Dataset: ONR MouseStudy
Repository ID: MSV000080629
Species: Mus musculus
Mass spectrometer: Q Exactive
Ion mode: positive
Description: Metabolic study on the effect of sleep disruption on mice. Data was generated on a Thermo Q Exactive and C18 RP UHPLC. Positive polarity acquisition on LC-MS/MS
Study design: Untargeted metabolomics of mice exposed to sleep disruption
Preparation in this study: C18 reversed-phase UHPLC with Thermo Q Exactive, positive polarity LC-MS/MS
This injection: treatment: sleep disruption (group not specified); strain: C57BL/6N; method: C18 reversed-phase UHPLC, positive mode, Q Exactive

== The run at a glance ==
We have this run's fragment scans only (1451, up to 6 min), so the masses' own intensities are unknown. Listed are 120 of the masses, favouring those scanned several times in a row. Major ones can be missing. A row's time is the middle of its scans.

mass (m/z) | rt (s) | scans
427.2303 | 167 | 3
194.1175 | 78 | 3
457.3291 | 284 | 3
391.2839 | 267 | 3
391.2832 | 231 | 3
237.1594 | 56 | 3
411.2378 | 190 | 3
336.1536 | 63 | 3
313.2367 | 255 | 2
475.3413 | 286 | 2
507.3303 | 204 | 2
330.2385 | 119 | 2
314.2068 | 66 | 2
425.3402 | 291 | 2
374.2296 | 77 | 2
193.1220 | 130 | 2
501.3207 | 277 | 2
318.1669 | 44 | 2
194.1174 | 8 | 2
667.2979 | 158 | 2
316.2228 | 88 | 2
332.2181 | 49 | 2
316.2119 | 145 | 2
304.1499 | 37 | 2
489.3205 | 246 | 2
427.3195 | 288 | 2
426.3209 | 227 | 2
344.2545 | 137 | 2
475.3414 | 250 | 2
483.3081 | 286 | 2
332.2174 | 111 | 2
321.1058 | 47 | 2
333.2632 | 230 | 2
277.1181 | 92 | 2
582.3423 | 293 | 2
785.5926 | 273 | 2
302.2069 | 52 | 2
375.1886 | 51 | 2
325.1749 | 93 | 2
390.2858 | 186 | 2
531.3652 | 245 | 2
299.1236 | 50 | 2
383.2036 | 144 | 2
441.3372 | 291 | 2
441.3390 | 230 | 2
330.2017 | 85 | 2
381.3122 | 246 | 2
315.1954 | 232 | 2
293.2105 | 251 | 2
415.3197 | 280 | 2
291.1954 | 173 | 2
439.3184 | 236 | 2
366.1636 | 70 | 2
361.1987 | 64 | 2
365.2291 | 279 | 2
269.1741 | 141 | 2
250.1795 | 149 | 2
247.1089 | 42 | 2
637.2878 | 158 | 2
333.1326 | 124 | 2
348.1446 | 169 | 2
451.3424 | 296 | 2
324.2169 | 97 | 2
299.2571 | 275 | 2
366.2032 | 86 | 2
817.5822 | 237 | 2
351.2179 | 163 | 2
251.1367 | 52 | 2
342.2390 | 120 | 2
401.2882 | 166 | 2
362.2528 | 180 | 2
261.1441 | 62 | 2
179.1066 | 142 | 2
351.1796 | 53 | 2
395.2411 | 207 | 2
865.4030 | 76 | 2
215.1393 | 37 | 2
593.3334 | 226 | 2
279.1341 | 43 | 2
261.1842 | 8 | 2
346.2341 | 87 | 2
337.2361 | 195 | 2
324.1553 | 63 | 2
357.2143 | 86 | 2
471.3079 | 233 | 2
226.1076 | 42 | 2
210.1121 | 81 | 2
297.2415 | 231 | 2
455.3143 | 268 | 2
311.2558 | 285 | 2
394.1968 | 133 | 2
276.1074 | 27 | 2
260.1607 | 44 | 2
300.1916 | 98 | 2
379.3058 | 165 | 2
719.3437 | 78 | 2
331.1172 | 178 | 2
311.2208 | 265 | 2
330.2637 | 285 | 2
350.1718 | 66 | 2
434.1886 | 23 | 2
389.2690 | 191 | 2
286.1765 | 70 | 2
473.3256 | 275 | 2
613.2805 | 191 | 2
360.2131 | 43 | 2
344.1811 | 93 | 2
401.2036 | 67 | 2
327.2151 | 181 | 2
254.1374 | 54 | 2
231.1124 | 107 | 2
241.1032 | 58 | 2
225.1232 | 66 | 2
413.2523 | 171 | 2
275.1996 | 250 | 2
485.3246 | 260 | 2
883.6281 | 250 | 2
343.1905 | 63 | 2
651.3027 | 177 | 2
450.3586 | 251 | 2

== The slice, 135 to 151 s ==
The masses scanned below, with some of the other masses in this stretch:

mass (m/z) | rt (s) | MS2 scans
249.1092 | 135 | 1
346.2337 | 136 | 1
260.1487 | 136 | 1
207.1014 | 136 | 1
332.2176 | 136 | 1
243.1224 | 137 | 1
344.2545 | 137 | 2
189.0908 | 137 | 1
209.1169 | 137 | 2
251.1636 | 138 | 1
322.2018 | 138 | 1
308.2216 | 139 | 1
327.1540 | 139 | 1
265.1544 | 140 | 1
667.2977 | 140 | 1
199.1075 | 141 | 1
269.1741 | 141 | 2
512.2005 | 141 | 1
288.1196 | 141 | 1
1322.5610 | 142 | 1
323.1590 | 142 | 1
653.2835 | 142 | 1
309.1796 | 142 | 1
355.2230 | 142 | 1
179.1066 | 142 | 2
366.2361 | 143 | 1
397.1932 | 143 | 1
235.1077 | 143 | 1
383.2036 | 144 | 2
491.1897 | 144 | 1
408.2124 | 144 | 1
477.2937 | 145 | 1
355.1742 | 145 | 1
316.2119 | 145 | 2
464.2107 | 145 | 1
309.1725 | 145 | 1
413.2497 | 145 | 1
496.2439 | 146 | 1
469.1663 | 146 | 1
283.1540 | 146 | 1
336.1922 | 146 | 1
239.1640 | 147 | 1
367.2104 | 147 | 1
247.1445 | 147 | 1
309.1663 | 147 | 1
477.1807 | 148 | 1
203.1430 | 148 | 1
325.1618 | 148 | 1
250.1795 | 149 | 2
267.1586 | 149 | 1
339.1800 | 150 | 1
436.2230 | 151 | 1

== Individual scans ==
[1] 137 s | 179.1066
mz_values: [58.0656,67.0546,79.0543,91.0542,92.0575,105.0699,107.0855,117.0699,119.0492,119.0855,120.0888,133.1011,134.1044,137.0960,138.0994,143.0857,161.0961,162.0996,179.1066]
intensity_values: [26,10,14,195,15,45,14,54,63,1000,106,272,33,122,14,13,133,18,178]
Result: Likely formula C11H14O2 ([M+H]+, ion C11H15O2+). Estimated probability 0.78.
Peak formulas, by exact mass: 91.0542: C7H7+ (loss of C4H8O2); 105.0699: C8H9+ (loss of C3H6O2); 117.0699: C9H9+ (loss of C2H6O2); 119.0492: C8H7O+ (loss of C3H8O); 119.0855: C9H11+ (loss of C2H4O2); 137.0960: C9H13O+ (loss of C2H2O); 161.0961: C11H13O+ (loss of H2O); 179.1066: C11H15O2+ (precursor)

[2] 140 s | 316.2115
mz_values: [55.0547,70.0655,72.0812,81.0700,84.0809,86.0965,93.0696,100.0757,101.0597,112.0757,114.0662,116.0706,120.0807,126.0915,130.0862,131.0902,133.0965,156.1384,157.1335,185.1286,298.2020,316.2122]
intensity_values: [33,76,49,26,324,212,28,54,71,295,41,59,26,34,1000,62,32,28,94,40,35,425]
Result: Tentative composition C16H30NO5+. Estimated probability 0.82.
Peak formulas, by exact mass: 70.0655: C4H8N+; 72.0812: C4H10N+; 84.0809: C5H10N+; 86.0965: C5H12N+; 100.0757: C5H10NO+; 101.0597: C5H9O2+; 112.0757: C6H10NO+; 116.0706: C5H10NO2+; 130.0862: C6H12NO2+; 316.2122: C16H30NO5+ (precursor)

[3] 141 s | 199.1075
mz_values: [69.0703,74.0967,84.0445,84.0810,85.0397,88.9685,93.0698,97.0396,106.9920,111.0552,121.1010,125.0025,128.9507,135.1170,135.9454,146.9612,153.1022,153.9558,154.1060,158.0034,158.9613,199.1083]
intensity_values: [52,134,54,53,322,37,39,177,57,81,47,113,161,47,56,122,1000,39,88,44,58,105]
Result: Likely formula C9H14N2O3 ([M+H]+, ion C9H15N2O3+). Estimated probability 0.88. Likely class: Carboxylic acids and derivatives.
Peak formulas, by exact mass: 69.0703: C5H9+; 74.0967: C4H12N+; 84.0445: C4H6NO+; 84.0810: C5H10N+; 85.0397: C3H5N2O+; 97.0396: C4H5N2O+; 111.0552: C5H7N2O+ (loss of C4H8O2); 153.1022: C8H13N2O+ (loss of CH2O2); 199.1083: C9H15N2O3+ (precursor)

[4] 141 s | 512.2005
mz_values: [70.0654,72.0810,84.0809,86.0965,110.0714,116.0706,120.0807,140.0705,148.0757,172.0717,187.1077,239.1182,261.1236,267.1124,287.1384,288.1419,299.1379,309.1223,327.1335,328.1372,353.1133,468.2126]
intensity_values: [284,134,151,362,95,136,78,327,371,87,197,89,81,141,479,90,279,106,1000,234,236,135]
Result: Tentative composition C26H30N3O8+. Estimated probability 0.75.
Peak formulas, by exact mass: 70.0654: C4H8N+; 72.0810: C4H10N+; 84.0809: C5H10N+; 86.0965: C5H12N+; 110.0714: C5H8N3+; 116.0706: C5H10NO2+; 120.0807: C8H10N+; 140.0705: C7H10NO2+; 148.0757: C9H10NO+; 172.0717: C6H10N3O3+; 187.1077: C8H15N2O3+; 239.1182: C15H15N2O+; 261.1236: C14H17N2O3+; 267.1124: C16H15N2O2+; 287.1384: C16H19N2O3+; 299.1379: C17H19N2O3+; 309.1223: C18H17N2O3+; 327.1335: C18H19N2O4+; 353.1133: C19H17N2O5+; 468.2126: C25H30N3O6+ (loss of CO2)

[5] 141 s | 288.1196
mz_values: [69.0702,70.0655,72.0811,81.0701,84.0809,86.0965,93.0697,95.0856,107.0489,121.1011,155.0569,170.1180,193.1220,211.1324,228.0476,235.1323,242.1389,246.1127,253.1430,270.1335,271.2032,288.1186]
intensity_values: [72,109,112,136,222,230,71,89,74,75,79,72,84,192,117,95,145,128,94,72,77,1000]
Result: Likely formula C14H19NO4 ([M+Na]+, ion C14H19NNaO4+). This ion alone may not settle the call. Estimated probability 0.83.
Peak formulas, by exact mass: 69.0702: C5H9+; 70.0655: C4H8N+; 72.0811: C4H10N+; 81.0701: C6H9+; 84.0809: C5H10N+; 86.0965: C5H12N+; 93.0697: C7H9+; 95.0856: C7H11+; 107.0489: C7H7O+; 155.0569: C7H9NO3+•; 170.1180: C9H16NO2+; 193.1220: C12H17O2+ (loss of C2H2NNaO2); 211.1324: C12H19O3+ (loss of C2NNaO); 235.1323: C14H19O3+ (loss of NNaO); 246.1127: C14H16NO3+; 288.1186: C14H19NNaO4+ (precursor)

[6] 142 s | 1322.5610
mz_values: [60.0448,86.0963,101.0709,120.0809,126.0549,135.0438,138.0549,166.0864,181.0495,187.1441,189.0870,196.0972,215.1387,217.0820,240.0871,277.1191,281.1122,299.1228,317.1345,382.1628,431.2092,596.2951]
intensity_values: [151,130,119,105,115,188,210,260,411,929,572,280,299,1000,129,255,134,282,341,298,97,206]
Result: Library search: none. Formula: undetermined. Low-mass fragments fit 120.0809 C8H10N+, 101.0709 C4H9N2O+, 86.0963 C5H12N+, 60.0448 C2H6NO+.

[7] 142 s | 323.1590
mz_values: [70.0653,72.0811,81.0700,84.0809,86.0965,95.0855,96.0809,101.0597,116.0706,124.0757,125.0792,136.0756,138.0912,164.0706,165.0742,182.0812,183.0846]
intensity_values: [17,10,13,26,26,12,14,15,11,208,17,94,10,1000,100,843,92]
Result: Tentative composition C16H23N2O5+. Estimated probability 0.51.
Peak formulas, by exact mass: 124.0757: C7H10NO+; 136.0756: C8H10NO+; 164.0706: C9H10NO2+; 182.0812: C9H12NO3+

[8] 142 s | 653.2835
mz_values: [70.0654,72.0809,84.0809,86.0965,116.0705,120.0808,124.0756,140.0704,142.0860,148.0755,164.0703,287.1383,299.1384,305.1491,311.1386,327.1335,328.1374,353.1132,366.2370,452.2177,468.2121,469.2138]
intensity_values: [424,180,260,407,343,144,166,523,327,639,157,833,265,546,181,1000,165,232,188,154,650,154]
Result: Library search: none. Formula: undetermined. Low-mass fragments fit 120.0808 C8H10N+, 116.0705 C5H10NO2+, 86.0965 C5H12N+, 84.0809 C5H10N+, 72.0809 C4H10N+, 70.0654 C4H8N+.

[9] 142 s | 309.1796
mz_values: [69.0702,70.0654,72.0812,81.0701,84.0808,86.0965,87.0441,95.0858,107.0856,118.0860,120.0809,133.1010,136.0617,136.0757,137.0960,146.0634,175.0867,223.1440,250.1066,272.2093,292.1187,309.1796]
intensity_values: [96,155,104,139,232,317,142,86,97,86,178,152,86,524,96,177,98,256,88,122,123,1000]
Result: Likely formula C16H24N2O4 ([M+H]+, ion C16H25N2O4+). Estimated probability 0.81. Likely class: Carboxylic acids and derivatives. This scan alone may not settle the call.
Peak formulas, by exact mass: 69.0702: C5H9+; 70.0654: C4H8N+; 72.0812: C4H10N+; 81.0701: C6H9+; 84.0808: C5H10N+; 86.0965: C5H12N+; 87.0441: C4H7O2+; 95.0858: C7H11+; 107.0856: C8H11+; 118.0860: C5H12NO2+; 120.0809: C8H10N+; 136.0757: C8H10NO+; 137.0960: C9H13O+; 175.0867: C10H11N2O+; 223.1440: C12H19N2O2+ (loss of C4H6O2); 250.1066: C13H16NO4+ (loss of C3H9N); 309.1796: C16H25N2O4+ (precursor)
Ranked candidates for C16H24N2O4 [M+H]+: COC(=O)C(CC(C)C)NC(=O)C(N)Cc1ccc(O)cc1 (in silico) 17%; something else 83%

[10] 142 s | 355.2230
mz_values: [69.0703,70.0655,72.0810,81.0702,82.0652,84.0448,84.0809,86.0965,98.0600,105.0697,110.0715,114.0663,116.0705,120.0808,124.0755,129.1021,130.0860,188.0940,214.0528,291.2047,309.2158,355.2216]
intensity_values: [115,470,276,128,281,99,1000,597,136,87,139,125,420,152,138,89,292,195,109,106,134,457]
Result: Likely formula C18H30N2O5 ([M+H]+, ion C18H31N2O5+). Estimated probability 0.74.
Peak formulas, by exact mass: 69.0703: C5H9+; 70.0655: C4H8N+; 72.0810: C4H10N+; 81.0702: C6H9+; 82.0652: C5H8N+; 84.0448: C4H6NO+; 84.0809: C5H10N+; 86.0965: C5H12N+; 98.0600: C5H8NO+; 105.0697: C8H9+; 116.0705: C5H10NO2+; 120.0808: C8H10N+; 124.0755: C7H10NO+; 129.1021: C6H13N2O+; 130.0860: C6H12NO2+; 188.0940: C11H12N2O+•; 309.2158: C17H29N2O3+ (loss of CH2O2); 355.2216: C18H31N2O5+ (precursor)

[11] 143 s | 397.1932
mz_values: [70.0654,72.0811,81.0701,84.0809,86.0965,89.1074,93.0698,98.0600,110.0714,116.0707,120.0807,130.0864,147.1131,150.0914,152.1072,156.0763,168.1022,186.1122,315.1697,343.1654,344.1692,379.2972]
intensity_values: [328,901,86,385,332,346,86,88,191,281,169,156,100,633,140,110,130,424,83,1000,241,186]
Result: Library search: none. Formula: undetermined. Low-mass fragments fit 156.0763 C6H10N3O2+, 120.0807 C8H10N+, 116.0707 C5H10NO2+, 93.0698 C7H9+, 89.1074 C4H13N2+, 86.0965 C5H12N+, 84.0809 C5H10N+, 81.0701 C6H9+, 72.0811 C4H10N+, 70.0654 C4H8N+.

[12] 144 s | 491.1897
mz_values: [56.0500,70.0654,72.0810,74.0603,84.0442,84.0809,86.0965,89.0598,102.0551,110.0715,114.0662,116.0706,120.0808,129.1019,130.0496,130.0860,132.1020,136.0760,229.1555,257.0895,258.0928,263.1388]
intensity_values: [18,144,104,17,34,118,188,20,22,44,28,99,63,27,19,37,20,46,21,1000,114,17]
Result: Tentative composition C24H28N4NaO6+. Estimated probability 0.66.
Peak formulas, by exact mass: 70.0654: C4H8N+; 72.0810: C4H10N+; 84.0809: C5H10N+; 86.0965: C5H12N+; 110.0715: C5H8N3+; 116.0706: C5H10NO2+; 120.0808: C8H10N+; 136.0760: C8H10NO+

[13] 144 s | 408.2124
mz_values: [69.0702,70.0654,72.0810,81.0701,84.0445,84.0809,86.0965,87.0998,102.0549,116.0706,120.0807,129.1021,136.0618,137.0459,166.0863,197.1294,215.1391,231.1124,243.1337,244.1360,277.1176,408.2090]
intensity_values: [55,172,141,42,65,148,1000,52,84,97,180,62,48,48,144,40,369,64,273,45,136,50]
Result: Tentatively Ile-Glu-Phe, CCC(C)C(N)C(=O)NC(CCC(=O)O)C(=O)NC(Cc1ccccc1)C(=O)O or a related isomer (C20H29N3O6, [M+H]+). Estimated probability 0.52.
Peak formulas, by exact mass: 69.0702: C5H9+; 70.0654: C4H8N+; 72.0810: C4H10N+; 81.0701: C6H9+; 84.0445: C4H6NO+; 84.0809: C5H10N+; 86.0965: C5H12N+; 102.0549: C4H8NO2+; 116.0706: C5H10NO2+; 120.0807: C8H10N+; 129.1021: C6H13N2O+; 166.0863: C9H12NO2+; 215.1391: C10H19N2O3+; 231.1124: C13H15N2O2+; 243.1337: C11H19N2O4+; 277.1176: C14H17N2O4+; 408.2090: C20H30N3O6+ (precursor)
Ranked candidates for C20H29N3O6 [M+H]+: Ile-Glu-Phe, CCC(C)C(N)C(=O)NC(CCC(=O)O)C(=O)NC(Cc1ccccc1)C(=O)O 34%; Leu-Glu-Phe, CC(C)CC(N)C(=O)NC(CCC(=O)O)C(=O)NC(Cc1ccccc1)C(=O)O 9%; Glu-Ile-Phe, CCC(C)C(NC(=O)C(N)CCC(=O)O)C(=O)NC(Cc1ccccc1)C(=O)O 4%; something else 53%

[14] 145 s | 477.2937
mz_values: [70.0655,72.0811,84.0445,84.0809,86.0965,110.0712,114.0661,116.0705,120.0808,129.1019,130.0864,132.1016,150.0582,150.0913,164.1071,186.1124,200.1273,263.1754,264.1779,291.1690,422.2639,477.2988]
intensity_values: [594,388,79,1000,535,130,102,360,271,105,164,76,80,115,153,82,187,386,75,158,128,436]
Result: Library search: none. Tentative formulas, best first: C26H41N2O6+, score 0.08. Low-mass fragments fit 120.0808 C8H10N+, 116.0705 C5H10NO2+, 86.0965 C5H12N+, 84.0809 C5H10N+, 84.0445 C4H6NO+, 72.0811 C4H10N+, 70.0655 C4H8N+.

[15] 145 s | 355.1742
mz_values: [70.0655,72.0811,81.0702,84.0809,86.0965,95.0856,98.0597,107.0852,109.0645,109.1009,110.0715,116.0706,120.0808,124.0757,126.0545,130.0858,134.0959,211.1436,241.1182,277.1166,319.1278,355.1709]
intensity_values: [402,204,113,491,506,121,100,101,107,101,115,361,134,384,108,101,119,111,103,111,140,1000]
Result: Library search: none. Formula: undetermined. Low-mass fragments fit 134.0959 C9H12N+, 120.0808 C8H10N+, 116.0706 C5H10NO2+, 109.1009 C8H13+, 107.0852 C8H11+, 95.0856 C7H11+, 86.0965 C5H12N+, 84.0809 C5H10N+, 81.0702 C6H9+, 72.0811 C4H10N+, 70.0655 C4H8N+.

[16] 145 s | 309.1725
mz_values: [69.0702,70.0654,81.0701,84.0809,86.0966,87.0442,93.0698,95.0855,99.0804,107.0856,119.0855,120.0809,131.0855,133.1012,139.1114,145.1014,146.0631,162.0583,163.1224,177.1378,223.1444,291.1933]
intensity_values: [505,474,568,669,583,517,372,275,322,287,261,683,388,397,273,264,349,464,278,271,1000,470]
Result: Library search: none. Formula: undetermined. Low-mass fragments fit 163.1224 C10H15N2+, 145.1014 C11H13+, 131.0855 C10H11+, 120.0809 C8H10N+, 119.0855 C9H11+, 107.0856 C8H11+, 95.0855 C7H11+, 93.0698 C7H9+, 87.0442 C4H7O2+, 86.0966 C5H12N+, 84.0809 C5H10N+, 81.0701 C6H9+, 70.0654 C4H8N+, 69.0702 C5H9+.

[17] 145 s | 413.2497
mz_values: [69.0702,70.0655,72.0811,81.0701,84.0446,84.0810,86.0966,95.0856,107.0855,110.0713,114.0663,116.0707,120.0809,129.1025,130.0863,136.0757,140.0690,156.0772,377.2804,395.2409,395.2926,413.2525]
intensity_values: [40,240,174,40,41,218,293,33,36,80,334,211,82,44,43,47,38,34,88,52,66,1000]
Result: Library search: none. Formula: undetermined. Neutral losses: H2O to 395.2409. Low-mass fragments fit 120.0809 C8H10N+, 116.0707 C5H10NO2+, 107.0855 C8H11+, 95.0856 C7H11+, 86.0966 C5H12N+, 84.0810 C5H10N+, 84.0446 C4H6NO+, 81.0701 C6H9+, 72.0811 C4H10N+, 70.0655 C4H8N+, 69.0702 C5H9+.

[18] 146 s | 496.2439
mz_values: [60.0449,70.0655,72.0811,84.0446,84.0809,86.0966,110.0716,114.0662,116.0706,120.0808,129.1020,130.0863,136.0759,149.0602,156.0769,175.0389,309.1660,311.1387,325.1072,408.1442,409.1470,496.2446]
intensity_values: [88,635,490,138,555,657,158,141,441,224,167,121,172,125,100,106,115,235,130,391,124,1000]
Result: Tentative composition C27H34N3O6+. Estimated probability 0.57.
Peak formulas, by exact mass: 60.0449: C2H6NO+; 70.0655: C4H8N+; 72.0811: C4H10N+; 84.0446: C4H6NO+; 84.0809: C5H10N+; 86.0966: C5H12N+; 110.0716: C5H8N3+; 114.0662: C4H8N3O+; 116.0706: C5H10NO2+; 120.0808: C8H10N+; 129.1020: C6H13N2O+; 130.0863: C6H12NO2+; 136.0759: C8H10NO+; 149.0602: C9H9O2+; 156.0769: C6H10N3O2+; 175.0389: C10H7O3+; 311.1387: C18H19N2O3+; 325.1072: C19H17O5+; 408.1442: C23H22NO6+ (loss of C4H12N2); 496.2446: C27H34N3O6+ (precursor)
Ranked candidates for C27H33N3O6 [M+H]+: COc1c2ccc(c1OC)Oc1cc(ccc1O)C=CC(=O)NCCCNCCCCNC(=O)C=C2 9%; COc1cc2cc(OC)c1C=CC(=O)NCCCCNCCCNC(=O)C=Cc1ccc(O)c(c1)O2 5%; COc1cc2ccc1Oc1cc(cc(OC)c1O)C=CC(=O)NCCCCNCCCNC(=O)C=C2 (in silico) 4%; something else 82%

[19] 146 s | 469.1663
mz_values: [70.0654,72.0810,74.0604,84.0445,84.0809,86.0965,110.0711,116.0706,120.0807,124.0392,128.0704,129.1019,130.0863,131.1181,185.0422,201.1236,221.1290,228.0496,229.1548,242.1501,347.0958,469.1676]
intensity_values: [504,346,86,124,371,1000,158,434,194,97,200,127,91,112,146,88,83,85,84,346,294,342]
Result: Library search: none. Tentative formulas, best first: C17H29N2O13+, score 0.37. Low-mass fragments fit 131.1181 C6H15N2O+, 120.0807 C8H10N+, 116.0706 C5H10NO2+, 86.0965 C5H12N+, 84.0809 C5H10N+, 84.0445 C4H6NO+, 74.0604 C3H8NO+, 72.0810 C4H10N+, 70.0654 C4H8N+.

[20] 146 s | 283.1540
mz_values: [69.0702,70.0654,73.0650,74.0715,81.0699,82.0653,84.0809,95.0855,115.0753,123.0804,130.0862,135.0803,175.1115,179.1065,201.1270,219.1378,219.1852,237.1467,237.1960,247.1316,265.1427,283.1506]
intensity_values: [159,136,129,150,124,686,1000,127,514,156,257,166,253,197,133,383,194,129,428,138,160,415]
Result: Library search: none. Formula: undetermined. Neutral losses: H2O to 265.1427, CH2O2 + H2O to 219.1378. Low-mass fragments fit 95.0855 C7H11+, 84.0809 C5H10N+, 82.0653 C5H8N+, 81.0699 C6H9+, 74.0715 C2H8N3+, 70.0654 C4H8N+, 69.0702 C5H9+.

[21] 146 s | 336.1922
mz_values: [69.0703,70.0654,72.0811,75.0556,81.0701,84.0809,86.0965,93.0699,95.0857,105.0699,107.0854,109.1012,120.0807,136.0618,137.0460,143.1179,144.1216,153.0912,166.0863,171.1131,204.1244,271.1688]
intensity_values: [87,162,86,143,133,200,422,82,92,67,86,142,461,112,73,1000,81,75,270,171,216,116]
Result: Likely formula C17H25N3O4 ([M+H]+, ion C17H26N3O4+). Estimated probability 0.95.
Peak formulas, by exact mass: 69.0703: C5H9+; 70.0654: C4H8N+; 72.0811: C4H10N+; 75.0556: C2H7N2O+; 81.0701: C6H9+; 84.0809: C5H10N+; 86.0965: C5H12N+; 93.0699: C7H9+; 95.0857: C7H11+; 105.0699: C8H9+; 107.0854: C8H11+; 109.1012: C8H13+; 120.0807: C8H10N+; 143.1179: C7H15N2O+; 153.0912: C9H13O2+; 166.0863: C9H12NO2+; 171.1131: C8H15N2O2+; 204.1244: C12H16N2O+•; 271.1688: C16H21N3O+•
Ranked candidates for C17H25N3O4 [M+H]+: Gly-Ile-Phe, CCC(C)C(NC(=O)CN)C(=O)NC(Cc1ccccc1)C(=O)O 23%; Gly-Leu-Phe, CC(C)CC(NC(=O)CN)C(=O)NC(Cc1ccccc1)C(=O)O 13%; something else 64%

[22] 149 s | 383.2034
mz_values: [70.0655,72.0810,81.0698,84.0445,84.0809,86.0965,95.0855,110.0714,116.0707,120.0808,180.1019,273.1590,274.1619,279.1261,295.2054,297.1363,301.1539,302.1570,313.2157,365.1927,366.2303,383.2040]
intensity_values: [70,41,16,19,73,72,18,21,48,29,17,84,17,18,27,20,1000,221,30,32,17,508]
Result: Tentative composition C18H32NaO7+. This spectrum alone may not be enough to confirm it. Some main peaks are unassigned, so the spectrum may be mixed.

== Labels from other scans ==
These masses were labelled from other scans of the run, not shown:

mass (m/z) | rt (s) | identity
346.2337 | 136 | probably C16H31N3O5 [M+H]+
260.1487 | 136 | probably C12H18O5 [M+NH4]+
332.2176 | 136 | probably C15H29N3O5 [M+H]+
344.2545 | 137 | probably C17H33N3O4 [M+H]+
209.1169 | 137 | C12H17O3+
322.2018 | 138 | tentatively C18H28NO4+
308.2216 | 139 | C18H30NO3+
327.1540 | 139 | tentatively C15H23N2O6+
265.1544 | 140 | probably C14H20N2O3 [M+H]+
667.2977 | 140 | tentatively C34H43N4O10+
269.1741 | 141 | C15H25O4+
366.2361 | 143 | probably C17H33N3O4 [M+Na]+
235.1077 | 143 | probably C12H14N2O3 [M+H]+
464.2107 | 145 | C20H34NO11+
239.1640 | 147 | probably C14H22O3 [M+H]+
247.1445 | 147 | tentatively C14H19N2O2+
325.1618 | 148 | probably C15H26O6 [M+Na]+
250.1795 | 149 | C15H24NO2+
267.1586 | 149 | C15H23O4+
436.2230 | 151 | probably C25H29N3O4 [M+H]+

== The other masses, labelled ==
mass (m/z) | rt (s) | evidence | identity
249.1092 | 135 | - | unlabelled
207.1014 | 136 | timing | probably [M+H-2H2O]+ of the molecule that gives 260.1487 (C12H18O5)
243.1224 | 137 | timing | probably [M+H]+ of the molecule that gives 260.1487 (C12H18O5)
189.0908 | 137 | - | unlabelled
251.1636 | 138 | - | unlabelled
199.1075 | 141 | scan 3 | probably C9H14N2O3 [M+H]+
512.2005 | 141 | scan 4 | tentatively C26H30N3O8+
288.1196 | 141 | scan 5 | probably C14H19NO4 [M+Na]+
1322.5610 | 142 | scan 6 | unlabelled
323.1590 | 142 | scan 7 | tentatively C16H23N2O5+
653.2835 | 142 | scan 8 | unlabelled
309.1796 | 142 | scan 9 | probably C16H24N2O4 [M+H]+
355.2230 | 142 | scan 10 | probably C18H30N2O5 [M+H]+
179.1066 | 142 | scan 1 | probably C11H14O2 [M+H]+
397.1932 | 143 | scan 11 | unlabelled
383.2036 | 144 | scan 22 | tentatively C18H32NaO7+ (the spectrum may be mixed)
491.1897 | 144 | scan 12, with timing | probably [2M+Na]+ of the molecule that gives 235.1077 (C12H14N2O3)
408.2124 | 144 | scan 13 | tentatively Ile-Glu-Phe or an isomer, C20H29N3O6 [M+H]+
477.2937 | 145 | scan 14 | unlabelled
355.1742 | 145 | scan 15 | unlabelled
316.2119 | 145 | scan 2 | tentatively C16H30NO5+
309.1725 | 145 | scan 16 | unlabelled
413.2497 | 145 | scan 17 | unlabelled
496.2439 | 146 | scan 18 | tentatively C27H34N3O6+
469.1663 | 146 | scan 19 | unlabelled
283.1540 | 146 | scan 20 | unlabelled
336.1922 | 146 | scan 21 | probably C17H25N3O4 [M+H]+
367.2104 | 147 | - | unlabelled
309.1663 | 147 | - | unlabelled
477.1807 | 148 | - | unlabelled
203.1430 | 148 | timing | probably [M+H-2H2O]+ of the molecule that gives 239.1640 (C14H22O3)
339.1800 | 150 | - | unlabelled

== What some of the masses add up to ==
- At 136 s, 3 masses probably come from one molecule, C12H18O5: 260.1487 [M+NH4]+, 243.1224 [M+H]+ and 207.1014 [M+H-2H2O]+.
- At 143 s, 2 masses probably come from one molecule, C12H14N2O3: 235.1077 [M+H]+ and 491.1897 [2M+Na]+.
- At 147 s, 2 masses probably come from one molecule, C14H22O3: 239.1640 [M+H]+ and 203.1430 [M+H-2H2O]+.